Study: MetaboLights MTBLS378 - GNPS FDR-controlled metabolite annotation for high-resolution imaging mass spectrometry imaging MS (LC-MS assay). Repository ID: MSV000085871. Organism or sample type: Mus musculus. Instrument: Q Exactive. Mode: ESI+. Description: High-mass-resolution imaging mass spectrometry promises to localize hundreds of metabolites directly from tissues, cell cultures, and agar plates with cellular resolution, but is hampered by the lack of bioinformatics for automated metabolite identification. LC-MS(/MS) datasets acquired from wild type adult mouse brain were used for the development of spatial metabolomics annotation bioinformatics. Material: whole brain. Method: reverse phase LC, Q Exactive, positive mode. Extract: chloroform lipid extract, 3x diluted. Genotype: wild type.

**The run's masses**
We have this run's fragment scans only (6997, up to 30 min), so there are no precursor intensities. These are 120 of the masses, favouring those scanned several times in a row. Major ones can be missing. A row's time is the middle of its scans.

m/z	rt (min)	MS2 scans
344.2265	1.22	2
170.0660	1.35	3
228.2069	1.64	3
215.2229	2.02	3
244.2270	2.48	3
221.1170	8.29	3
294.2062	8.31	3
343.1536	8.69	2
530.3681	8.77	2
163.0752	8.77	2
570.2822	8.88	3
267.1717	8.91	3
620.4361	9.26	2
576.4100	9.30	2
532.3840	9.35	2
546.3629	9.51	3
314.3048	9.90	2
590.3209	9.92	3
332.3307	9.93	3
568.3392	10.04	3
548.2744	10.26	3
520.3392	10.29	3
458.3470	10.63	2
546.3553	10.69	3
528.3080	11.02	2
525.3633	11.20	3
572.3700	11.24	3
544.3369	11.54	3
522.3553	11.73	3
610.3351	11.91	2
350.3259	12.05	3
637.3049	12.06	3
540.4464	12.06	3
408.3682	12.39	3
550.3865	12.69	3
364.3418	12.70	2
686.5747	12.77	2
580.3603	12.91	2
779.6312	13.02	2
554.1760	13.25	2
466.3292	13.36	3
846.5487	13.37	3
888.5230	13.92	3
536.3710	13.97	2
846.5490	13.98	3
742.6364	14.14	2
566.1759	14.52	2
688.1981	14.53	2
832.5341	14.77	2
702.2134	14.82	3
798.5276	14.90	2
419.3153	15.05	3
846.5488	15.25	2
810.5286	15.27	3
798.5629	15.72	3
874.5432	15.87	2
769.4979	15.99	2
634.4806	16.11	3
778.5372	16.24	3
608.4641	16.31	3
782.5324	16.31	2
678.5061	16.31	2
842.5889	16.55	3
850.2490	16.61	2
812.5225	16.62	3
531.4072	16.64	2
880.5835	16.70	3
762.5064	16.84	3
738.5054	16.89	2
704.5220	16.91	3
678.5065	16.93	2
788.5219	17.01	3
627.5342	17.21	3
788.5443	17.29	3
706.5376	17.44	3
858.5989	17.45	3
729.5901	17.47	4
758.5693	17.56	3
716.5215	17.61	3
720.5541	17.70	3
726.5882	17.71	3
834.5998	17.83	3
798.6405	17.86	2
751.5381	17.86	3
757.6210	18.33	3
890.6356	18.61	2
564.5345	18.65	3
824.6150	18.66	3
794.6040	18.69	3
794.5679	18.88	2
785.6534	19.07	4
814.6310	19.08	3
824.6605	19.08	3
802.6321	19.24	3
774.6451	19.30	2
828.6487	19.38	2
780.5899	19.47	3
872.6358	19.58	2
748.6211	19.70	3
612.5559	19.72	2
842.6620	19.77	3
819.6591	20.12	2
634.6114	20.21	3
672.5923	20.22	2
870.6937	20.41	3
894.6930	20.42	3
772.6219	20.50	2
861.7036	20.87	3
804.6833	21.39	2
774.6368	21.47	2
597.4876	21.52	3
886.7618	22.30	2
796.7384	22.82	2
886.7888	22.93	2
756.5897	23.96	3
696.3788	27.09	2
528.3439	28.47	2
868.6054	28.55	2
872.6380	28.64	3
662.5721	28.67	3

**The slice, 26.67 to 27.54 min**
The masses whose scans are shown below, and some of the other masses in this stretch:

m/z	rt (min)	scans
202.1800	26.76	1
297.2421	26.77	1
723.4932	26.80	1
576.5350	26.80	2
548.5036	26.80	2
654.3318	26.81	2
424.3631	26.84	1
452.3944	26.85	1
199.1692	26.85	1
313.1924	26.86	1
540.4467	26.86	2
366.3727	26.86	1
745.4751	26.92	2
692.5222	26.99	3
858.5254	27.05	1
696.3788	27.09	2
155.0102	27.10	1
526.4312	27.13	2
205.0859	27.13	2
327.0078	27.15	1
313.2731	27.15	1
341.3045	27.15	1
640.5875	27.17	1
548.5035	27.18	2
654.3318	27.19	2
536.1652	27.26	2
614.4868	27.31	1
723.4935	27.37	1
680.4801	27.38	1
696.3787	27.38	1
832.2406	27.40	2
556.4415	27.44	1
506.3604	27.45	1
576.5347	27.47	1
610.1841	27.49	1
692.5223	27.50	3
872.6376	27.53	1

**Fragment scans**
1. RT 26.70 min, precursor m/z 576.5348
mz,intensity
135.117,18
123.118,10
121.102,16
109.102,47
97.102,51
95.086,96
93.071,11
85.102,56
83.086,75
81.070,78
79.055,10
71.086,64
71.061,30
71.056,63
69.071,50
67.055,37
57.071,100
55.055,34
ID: Ion C37H70NO3+, likely [M+NH4]+ of C37H66O3; structure open. (p = 0.73).
Possible structures for C37H66O3 [M+NH4]+ (probability): Epomusenin A, CCCCCCCCCCCCC=CCCC1OC1CCCCCCCCCCCCCCC1=CC(C)OC1=O 0.07; CCCCCCCCCCCCCCC1OC1CCC=CCCCCCCCCCCCCC1=CC(C)OC1=O (in silico) 0.04; something else 0.89
Fragment ions: m/z 55.055 C4H7+; m/z 57.071 C4H9+; m/z 67.055 C5H7+; m/z 69.071 C5H9+; m/z 71.086 C5H11+; m/z 79.055 C6H7+; m/z 81.070 C6H9+; m/z 83.086 C6H11+; m/z 85.102 C6H13+; m/z 93.071 C7H9+; m/z 95.086 C7H11+; m/z 97.102 C7H13+; m/z 109.102 C8H13+; m/z 121.102 C9H13+; m/z 123.118 C9H15+; m/z 135.117 C10H15+

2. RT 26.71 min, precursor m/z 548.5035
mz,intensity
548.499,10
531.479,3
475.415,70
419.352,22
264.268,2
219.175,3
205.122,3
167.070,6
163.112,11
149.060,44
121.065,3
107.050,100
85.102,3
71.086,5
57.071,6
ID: Likely Irganox 1076, CCCCCCCCCCCCCCCCCCOC(=O)CCc1cc(C(C)(C)C)c(O)c(C(C)(C)C)c1 or a close isomer (C35H62O3, [M+NH4]+). (p = 0.72).
Fragment ions: m/z 57.071 C4H9+; m/z 71.086 C5H11+; m/z 107.050 C7H7O+; m/z 149.060 C9H9O2+; m/z 163.112 C11H15O+; m/z 167.070 C9H11O3+; m/z 419.352 C27H47O3+; m/z 475.415 C31H55O3+ loss of C4H11N

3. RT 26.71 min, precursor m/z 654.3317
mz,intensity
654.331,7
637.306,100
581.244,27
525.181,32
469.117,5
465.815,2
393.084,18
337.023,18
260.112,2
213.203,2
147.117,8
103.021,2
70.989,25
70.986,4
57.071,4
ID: [M+NH4]+ of C33H50O8P2; best candidate, uncertain: CC(C)(C)c1ccc(OP2(=O)OCC3(CO2)COP(=O)(Oc2ccc(C(C)(C)C)cc2C(C)(C)C)OC3)c(C(C)(C)C)c1. (p = 0.63).
Possible structures for C33H50O8P2 [M+NH4]+ (probability): CC(C)(C)c1ccc(OP2(=O)OCC3(CO2)COP(=O)(Oc2ccc(C(C)(C)C)cc2C(C)(C)C)OC3)c(C(C)(C)C)c1 0.63; something else 0.37
Fragment ions: m/z 57.071 C4H9+; m/z 147.117 C11H15+; m/z 525.181 C25H35O8P2+; m/z 581.244 C29H43O8P2+ loss of C4H11N; m/z 637.306 C33H51O8P2+ loss of NH3; m/z 654.331 precursor

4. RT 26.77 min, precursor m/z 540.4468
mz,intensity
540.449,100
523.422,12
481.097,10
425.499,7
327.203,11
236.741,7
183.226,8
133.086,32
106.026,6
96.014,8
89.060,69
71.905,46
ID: Tentative composition C28H62NO8+. (p = 0.63).
Possible structures for C28H58O8 [M+NH4]+ (probability): CCCCCCCCCCCCCCOCCOCCOCCOCCOCCOCCOCCO 0.42; something else 0.58
Fragment ions: m/z 327.203 C14H31O8+; m/z 523.422 C28H59O8+ loss of NH3; m/z 540.449 precursor

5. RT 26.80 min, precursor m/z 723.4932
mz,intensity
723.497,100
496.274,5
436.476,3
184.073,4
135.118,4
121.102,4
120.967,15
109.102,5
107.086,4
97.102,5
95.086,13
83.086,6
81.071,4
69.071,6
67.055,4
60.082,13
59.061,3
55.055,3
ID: Tentative composition C39H73NaO8P+. (p = 0.81). Class: Glycerophospholipids.
Fragment ions: m/z 55.055 C4H7+; m/z 67.055 C5H7+; m/z 69.071 C5H9+; m/z 81.071 C6H9+; m/z 83.086 C6H11+; m/z 95.086 C7H11+; m/z 97.102 C7H13+; m/z 107.086 C8H11+; m/z 109.102 C8H13+; m/z 121.102 C9H13+; m/z 135.118 C10H15+; m/z 723.497 precursor

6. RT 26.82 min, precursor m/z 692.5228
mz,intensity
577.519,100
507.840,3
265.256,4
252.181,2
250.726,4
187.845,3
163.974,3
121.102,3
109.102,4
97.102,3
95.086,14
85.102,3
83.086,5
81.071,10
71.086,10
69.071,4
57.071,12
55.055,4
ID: Ion formula C37H75NO8P+; adduct and structure open.

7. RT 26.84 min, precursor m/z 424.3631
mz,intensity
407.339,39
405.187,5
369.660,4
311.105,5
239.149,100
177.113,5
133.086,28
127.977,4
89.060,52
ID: Ion formula C22H50NO6+; adduct and structure open. (p = 0.98).
Fragment ions: m/z 407.339 C22H47O6+ loss of NH3

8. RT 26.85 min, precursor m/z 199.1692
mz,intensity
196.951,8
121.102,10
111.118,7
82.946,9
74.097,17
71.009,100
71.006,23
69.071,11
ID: Tentative composition C12H23O2+. Some main peaks are unassigned, so the spectrum may be mixed.

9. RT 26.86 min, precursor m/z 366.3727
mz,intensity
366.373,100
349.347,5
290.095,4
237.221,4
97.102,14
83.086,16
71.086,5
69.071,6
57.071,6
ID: Ion formula C24H48NO+; adduct and structure open. (p = 0.99).
Fragment ions: m/z 57.071 C4H9+; m/z 69.071 C5H9+; m/z 71.086 C5H11+; m/z 83.086 C6H11+; m/z 97.102 C7H13+; m/z 349.347 C24H45O+ loss of NH3; m/z 366.373 precursor

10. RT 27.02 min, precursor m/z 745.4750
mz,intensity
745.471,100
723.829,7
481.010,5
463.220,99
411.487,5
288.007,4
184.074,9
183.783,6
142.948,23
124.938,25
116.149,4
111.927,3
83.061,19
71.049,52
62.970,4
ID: Low-mass fragments fit 83.061 C4H7N2+, 71.049 C4H7O+.

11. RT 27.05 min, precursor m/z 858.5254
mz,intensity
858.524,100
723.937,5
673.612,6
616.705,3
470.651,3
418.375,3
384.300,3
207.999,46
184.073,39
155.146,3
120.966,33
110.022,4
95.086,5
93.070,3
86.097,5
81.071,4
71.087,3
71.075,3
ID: Ion C46H78NNaO10P+, likely [M+Na]+ of C46H78NO10P; structure open. (p = 0.89). Class: Glycerophospholipids.
Fragment ions: m/z 71.087 C5H11+; m/z 81.071 C6H9+; m/z 86.097 C5H12N+; m/z 93.070 C7H9+; m/z 95.086 C7H11+; m/z 110.022 C3H5NNaO2+; m/z 207.999 C3H8NNaO6P+; m/z 858.524 precursor

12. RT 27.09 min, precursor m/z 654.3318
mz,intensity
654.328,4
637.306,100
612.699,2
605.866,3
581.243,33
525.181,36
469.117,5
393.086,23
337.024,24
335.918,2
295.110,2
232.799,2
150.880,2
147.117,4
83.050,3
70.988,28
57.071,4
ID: [M+NH4]+ of C33H50O8P2; best candidate, uncertain: CC(C)(C)c1ccc(OP2(=O)OCC3(CO2)COP(=O)(Oc2ccc(C(C)(C)C)cc2C(C)(C)C)OC3)c(C(C)(C)C)c1. (p = 0.64).
Possible structures for C33H50O8P2 [M+NH4]+ (probability): CC(C)(C)c1ccc(OP2(=O)OCC3(CO2)COP(=O)(Oc2ccc(C(C)(C)C)cc2C(C)(C)C)OC3)c(C(C)(C)C)c1 0.64; something else 0.36
Fragment ions: m/z 57.071 C4H9+; m/z 337.024 C11H15O8P2+; m/z 393.086 C15H23O8P2+; m/z 525.181 C25H35O8P2+; m/z 581.243 C29H43O8P2+ loss of C4H11N; m/z 637.306 C33H51O8P2+ loss of NH3; m/z 654.328 precursor

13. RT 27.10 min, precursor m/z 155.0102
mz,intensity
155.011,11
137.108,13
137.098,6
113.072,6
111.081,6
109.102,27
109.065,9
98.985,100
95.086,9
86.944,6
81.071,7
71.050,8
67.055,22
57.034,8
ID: Ion formula C3H8O5P+; adduct and structure open. (p = 0.99).
Fragment ions: m/z 57.034 C3H5O+ loss of H3PO4; m/z 98.985 H4O4P+ loss of C3H4O; m/z 155.011 precursor

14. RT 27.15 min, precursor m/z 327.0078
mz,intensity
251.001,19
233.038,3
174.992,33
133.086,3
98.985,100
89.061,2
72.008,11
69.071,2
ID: Tentative composition C9H19Cl3O4P+.

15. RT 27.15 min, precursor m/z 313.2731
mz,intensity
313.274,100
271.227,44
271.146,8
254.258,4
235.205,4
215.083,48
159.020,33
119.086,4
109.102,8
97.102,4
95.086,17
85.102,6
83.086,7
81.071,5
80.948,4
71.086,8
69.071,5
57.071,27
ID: Ion formula C19H37O3+; adduct and structure open.

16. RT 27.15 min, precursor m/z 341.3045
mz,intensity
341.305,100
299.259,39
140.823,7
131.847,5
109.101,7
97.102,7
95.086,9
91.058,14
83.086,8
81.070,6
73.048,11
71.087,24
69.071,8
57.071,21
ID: Ion formula C21H41O3+; adduct and structure open. Possibly formed in the source. (p = 1.00).
Fragment ions: m/z 57.071 C4H9+; m/z 69.071 C5H9+; m/z 71.087 C5H11+; m/z 81.070 C6H9+; m/z 83.086 C6H11+; m/z 95.086 C7H11+; m/z 97.102 C7H13+; m/z 109.101 C8H13+; m/z 299.259 C18H35O3+ loss of C3H6; m/z 341.305 precursor

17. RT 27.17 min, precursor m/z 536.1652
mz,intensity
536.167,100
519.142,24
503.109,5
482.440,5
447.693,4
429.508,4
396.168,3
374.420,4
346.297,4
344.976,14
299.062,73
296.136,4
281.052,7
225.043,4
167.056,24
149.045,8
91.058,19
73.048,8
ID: Reads as siloxane background ion. (p = 0.95)

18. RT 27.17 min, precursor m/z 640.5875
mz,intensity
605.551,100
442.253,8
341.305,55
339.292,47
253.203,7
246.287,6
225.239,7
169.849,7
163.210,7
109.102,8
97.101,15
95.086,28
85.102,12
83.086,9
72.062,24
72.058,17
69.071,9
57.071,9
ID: Fragments are those of a diacylglycerol. Mass fits DG 18:0_18:1, C39H74O5, as [M+NH4]+.
Fragment ions: m/z 57.071 C4H9+; m/z 69.071 C5H9+; m/z 83.086 C6H11+; m/z 85.102 C6H13+; m/z 95.086 C7H11+; m/z 97.101 C7H13+; m/z 109.102 C8H13+; m/z 339.292 C21H39O3+; m/z 605.551 C39H73O4+ loss of H2O + NH3

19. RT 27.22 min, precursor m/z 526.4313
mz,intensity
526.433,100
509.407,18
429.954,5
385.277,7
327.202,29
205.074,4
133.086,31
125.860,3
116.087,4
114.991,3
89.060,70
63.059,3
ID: Ion C27H60NO8+, likely [M+NH4]+ of C27H56O8; structure open. (p = 0.94).
Possible structures for C27H56O8 [M+NH4]+ (probability): CCCCCCCCCCCCCOCCOCCOCCOCCOCCOCCOCCO 0.19; CCCCCCCCCCCC(C)OCCOCCOCCOCCOCCOCCOCCO (in silico) 0.10; something else 0.71
Fragment ions: m/z 327.202 C14H31O8+; m/z 509.407 C27H57O8+ loss of NH3; m/z 526.433 precursor

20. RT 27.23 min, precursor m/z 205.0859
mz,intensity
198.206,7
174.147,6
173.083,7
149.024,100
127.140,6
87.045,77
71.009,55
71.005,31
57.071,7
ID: Tentatively Monobutyl phthalate, CCCCOC(=O)c1ccccc1C(=O)O or a related isomer (C12H14O4, [M+H-H2O]+). (p = 0.58).
Possible structures for C12H14O4 [M+H-H2O]+ (probability): Monobutyl phthalate, CCCCOC(=O)c1ccccc1C(=O)O 0.40; Diethyl phthalate, CCOC(=O)c1ccccc1C(=O)OCC 0.10; something else 0.50
Fragment ions: m/z 57.071 C4H9+; m/z 87.045 C4H7O2+; m/z 149.024 C8H5O3+ loss of C4H8

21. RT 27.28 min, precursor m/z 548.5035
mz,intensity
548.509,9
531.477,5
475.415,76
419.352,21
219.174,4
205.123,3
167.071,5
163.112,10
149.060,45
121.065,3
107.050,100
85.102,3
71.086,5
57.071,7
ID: Likely Irganox 1076, CCCCCCCCCCCCCCCCCCOC(=O)CCc1cc(C(C)(C)C)c(O)c(C(C)(C)C)c1 or a close isomer (C35H62O3, [M+NH4]+). (p = 0.75).
Fragment ions: m/z 57.071 C4H9+; m/z 71.086 C5H11+; m/z 107.050 C7H7O+; m/z 149.060 C9H9O2+; m/z 163.112 C11H15O+; m/z 167.071 C9H11O3+; m/z 419.352 C27H47O3+; m/z 475.415 C31H55O3+ loss of C4H11N; m/z 548.509 precursor

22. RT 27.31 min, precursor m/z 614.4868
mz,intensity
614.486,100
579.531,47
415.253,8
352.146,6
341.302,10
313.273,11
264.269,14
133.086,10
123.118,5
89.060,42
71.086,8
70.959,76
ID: Low-mass fragments fit 123.118 C9H15+, 89.060 C4H9O2+, 71.086 C5H11+.

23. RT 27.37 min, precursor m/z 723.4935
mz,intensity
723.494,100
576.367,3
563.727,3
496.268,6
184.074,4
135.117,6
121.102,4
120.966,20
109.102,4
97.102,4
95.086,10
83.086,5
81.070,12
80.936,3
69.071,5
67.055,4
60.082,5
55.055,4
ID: Tentative composition C39H73NaO8P+. (p = 0.81). Class: Glycerophospholipids.
Fragment ions: m/z 55.055 C4H7+; m/z 67.055 C5H7+; m/z 69.071 C5H9+; m/z 81.070 C6H9+; m/z 83.086 C6H11+; m/z 95.086 C7H11+; m/z 97.102 C7H13+; m/z 109.102 C8H13+; m/z 121.102 C9H13+; m/z 135.117 C10H15+; m/z 723.494 precursor

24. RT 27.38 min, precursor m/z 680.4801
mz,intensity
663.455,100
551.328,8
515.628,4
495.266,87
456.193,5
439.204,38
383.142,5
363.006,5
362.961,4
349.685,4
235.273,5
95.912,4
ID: [M+NH4]+ of C42H63O4P, probably Tris(2,4-di-tert-butylphenyl)phosphate, CC(C)(C)c1ccc(OP(=O)(Oc2ccc(C(C)(C)C)cc2C(C)(C)C)Oc2ccc(C(C)(C)C)cc2C(C)(C)C)c(C(C)(C)C)c1. (p = 0.74). Class: Organic phosphoric acids and derivatives.
Possible structures for C42H63O4P [M+NH4]+ (probability): Tris(2,4-di-tert-butylphenyl)phosphate, CC(C)(C)c1ccc(OP(=O)(Oc2ccc(C(C)(C)C)cc2C(C)(C)C)Oc2ccc(C(C)(C)C)cc2C(C)(C)C)c(C(C)(C)C)c1 0.74; something else 0.26
Fragment ions: m/z 383.142 C22H24O4P+; m/z 439.204 C26H32O4P+; m/z 495.266 C30H40O4P+; m/z 663.455 C42H64O4P+ loss of NH3

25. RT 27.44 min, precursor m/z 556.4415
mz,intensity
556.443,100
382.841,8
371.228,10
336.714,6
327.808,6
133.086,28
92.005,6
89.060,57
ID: Tentatively Octaethylene glycol monododecyl ether, CCCCCCCCCCCCOCCOCCOCCOCCOCCOCCOCCOCCO or a related isomer (C28H58O9, [M+NH4]+). (p = 0.52).
Possible structures for C28H58O9 [M+NH4]+ (probability): Octaethylene glycol monododecyl ether, CCCCCCCCCCCCOCCOCCOCCOCCOCCOCCOCCOCCO 0.40; something else 0.60
Fragment ions: m/z 89.060 C4H9O2+; m/z 133.086 C6H13O3+; m/z 371.228 C16H35O9+; m/z 556.443 precursor

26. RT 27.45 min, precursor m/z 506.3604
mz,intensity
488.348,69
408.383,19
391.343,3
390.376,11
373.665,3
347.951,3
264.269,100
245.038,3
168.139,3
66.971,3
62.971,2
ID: Tentatively the lipid CerP 26:1;O2 (C26H52NO6P, [M+H]+). A better scan would help confirm this. (p = 0.57).
Fragment ions: m/z 264.269 C18H34N+

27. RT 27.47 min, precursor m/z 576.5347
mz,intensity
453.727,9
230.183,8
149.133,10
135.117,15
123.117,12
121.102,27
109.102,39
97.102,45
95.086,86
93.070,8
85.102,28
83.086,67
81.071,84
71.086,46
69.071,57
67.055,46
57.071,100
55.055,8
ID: Ion C37H70NO3+, likely [M+NH4]+ of C37H66O3; structure open. (p = 0.74).
Possible structures for C37H66O3 [M+NH4]+ (probability): Epomusenin A, CCCCCCCCCCCCC=CCCC1OC1CCCCCCCCCCCCCCC1=CC(C)OC1=O 0.07; CCCCCCCCCCCCCCC1OC1CCC=CCCCCCCCCCCCCC1=CC(C)OC1=O (in silico) 0.04; something else 0.89
Fragment ions: m/z 55.055 C4H7+; m/z 57.071 C4H9+; m/z 67.055 C5H7+; m/z 69.071 C5H9+; m/z 71.086 C5H11+; m/z 81.071 C6H9+; m/z 83.086 C6H11+; m/z 85.102 C6H13+; m/z 93.070 C7H9+; m/z 95.086 C7H11+; m/z 97.102 C7H13+; m/z 109.102 C8H13+; m/z 121.102 C9H13+; m/z 123.117 C9H15+; m/z 135.117 C10H15+; m/z 149.133 C11H17+

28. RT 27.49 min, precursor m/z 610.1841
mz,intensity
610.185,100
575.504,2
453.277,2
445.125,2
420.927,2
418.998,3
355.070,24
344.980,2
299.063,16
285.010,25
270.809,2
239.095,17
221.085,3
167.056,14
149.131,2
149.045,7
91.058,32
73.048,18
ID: Reads as siloxane background ion. (p = 0.95)

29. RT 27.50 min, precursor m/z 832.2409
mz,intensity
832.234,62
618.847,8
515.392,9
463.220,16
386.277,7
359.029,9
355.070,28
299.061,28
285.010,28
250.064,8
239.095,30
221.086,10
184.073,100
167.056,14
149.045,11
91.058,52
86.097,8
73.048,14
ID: Reads as siloxane background ion. (p = 0.95)

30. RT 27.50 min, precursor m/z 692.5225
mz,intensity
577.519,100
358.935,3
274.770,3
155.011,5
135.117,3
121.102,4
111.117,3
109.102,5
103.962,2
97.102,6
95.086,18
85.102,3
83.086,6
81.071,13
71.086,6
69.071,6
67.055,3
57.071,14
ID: Ion formula C37H75NO8P+; adduct and structure open.

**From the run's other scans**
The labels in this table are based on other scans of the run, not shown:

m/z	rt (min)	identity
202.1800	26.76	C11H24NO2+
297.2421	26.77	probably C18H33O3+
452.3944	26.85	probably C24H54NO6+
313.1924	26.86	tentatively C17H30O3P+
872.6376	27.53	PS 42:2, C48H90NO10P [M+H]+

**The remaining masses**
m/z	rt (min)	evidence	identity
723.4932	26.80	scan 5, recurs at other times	tentatively C39H73NaO8P+ (perhaps background, or a peak's tail)
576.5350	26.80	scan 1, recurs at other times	probably C37H66O3 [M+NH4]+ (perhaps background, or a peak's tail)
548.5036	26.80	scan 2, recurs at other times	likely Irganox 1076 or an isomer, C35H62O3 [M+NH4]+, usually a lab contaminant (perhaps background, or a peak's tail)
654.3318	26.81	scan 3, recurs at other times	tentatively CC(C)(C)c1ccc(OP2(=O)OCC3(CO2)COP(=O)(Oc2ccc(C(C)(C)C)cc2C(C)(C)C)OC3)c(C(C)(C)C)c1, C33H50O8P2 [M+NH4]+, usually a lab contaminant (perhaps background, or a peak's tail)
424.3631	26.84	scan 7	C22H50NO6+
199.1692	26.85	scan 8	tentatively C12H23O2+ (the spectrum may be mixed)
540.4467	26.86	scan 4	tentatively C28H62NO8+
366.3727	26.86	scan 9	C24H48NO+
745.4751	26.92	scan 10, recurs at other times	no label (perhaps background, or a peak's tail)
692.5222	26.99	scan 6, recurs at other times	probably C37H75NO8P+ (perhaps background, or a peak's tail)
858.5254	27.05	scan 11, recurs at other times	probably C46H78NO10P [M+Na]+ (perhaps background, or a peak's tail)
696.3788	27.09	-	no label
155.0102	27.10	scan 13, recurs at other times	C3H8O5P+ (perhaps background, or a peak's tail)
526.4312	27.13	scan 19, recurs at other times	probably C27H56O8 [M+NH4]+ (perhaps background, or a peak's tail)
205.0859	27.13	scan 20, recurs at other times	tentatively Monobutyl phthalate or an isomer, C12H14O4 [M+H-H2O]+, usually a lab contaminant (perhaps background, or a peak's tail)
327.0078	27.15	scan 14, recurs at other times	tentatively C9H19Cl3O4P+ (perhaps background, or a peak's tail)
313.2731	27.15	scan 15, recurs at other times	probably C19H37O3+ (perhaps background, or a peak's tail)
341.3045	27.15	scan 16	C21H41O3+
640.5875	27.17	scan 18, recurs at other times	DG 18:0_18:1, C39H74O5 [M+NH4]+ (perhaps background, or a peak's tail)
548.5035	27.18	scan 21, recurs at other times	likely Irganox 1076 or an isomer, C35H62O3 [M+NH4]+, usually a lab contaminant (perhaps background, or a peak's tail)
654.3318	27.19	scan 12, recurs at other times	tentatively CC(C)(C)c1ccc(OP2(=O)OCC3(CO2)COP(=O)(Oc2ccc(C(C)(C)C)cc2C(C)(C)C)OC3)c(C(C)(C)C)c1, C33H50O8P2 [M+NH4]+, usually a lab contaminant (perhaps background, or a peak's tail)
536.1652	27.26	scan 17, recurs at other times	probably a siloxane background ion (perhaps background, or a peak's tail)
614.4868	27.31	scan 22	no label
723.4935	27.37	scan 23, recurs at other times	tentatively C39H73NaO8P+ (perhaps background, or a peak's tail)
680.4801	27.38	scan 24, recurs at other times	likely Tris(2,4-di-tert-butylphenyl)phosphate, C42H63O4P [M+NH4]+, usually a lab contaminant (perhaps background, or a peak's tail)
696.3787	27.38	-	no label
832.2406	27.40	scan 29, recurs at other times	probably a siloxane background ion (perhaps background, or a peak's tail)
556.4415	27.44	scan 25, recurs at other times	tentatively Octaethylene glycol monododecyl ether or an isomer, C28H58O9 [M+NH4]+, usually a lab contaminant (perhaps background, or a peak's tail)
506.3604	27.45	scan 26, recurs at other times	tentatively CerP 26:1;O2, C26H52NO6P [M+H]+, often an added standard (perhaps background, or a peak's tail)
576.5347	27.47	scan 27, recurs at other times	probably C37H66O3 [M+NH4]+ (perhaps background, or a peak's tail)
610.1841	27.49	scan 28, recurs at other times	probably a siloxane background ion (perhaps background, or a peak's tail)
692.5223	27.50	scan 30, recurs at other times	probably C37H75NO8P+ (perhaps background, or a peak's tail)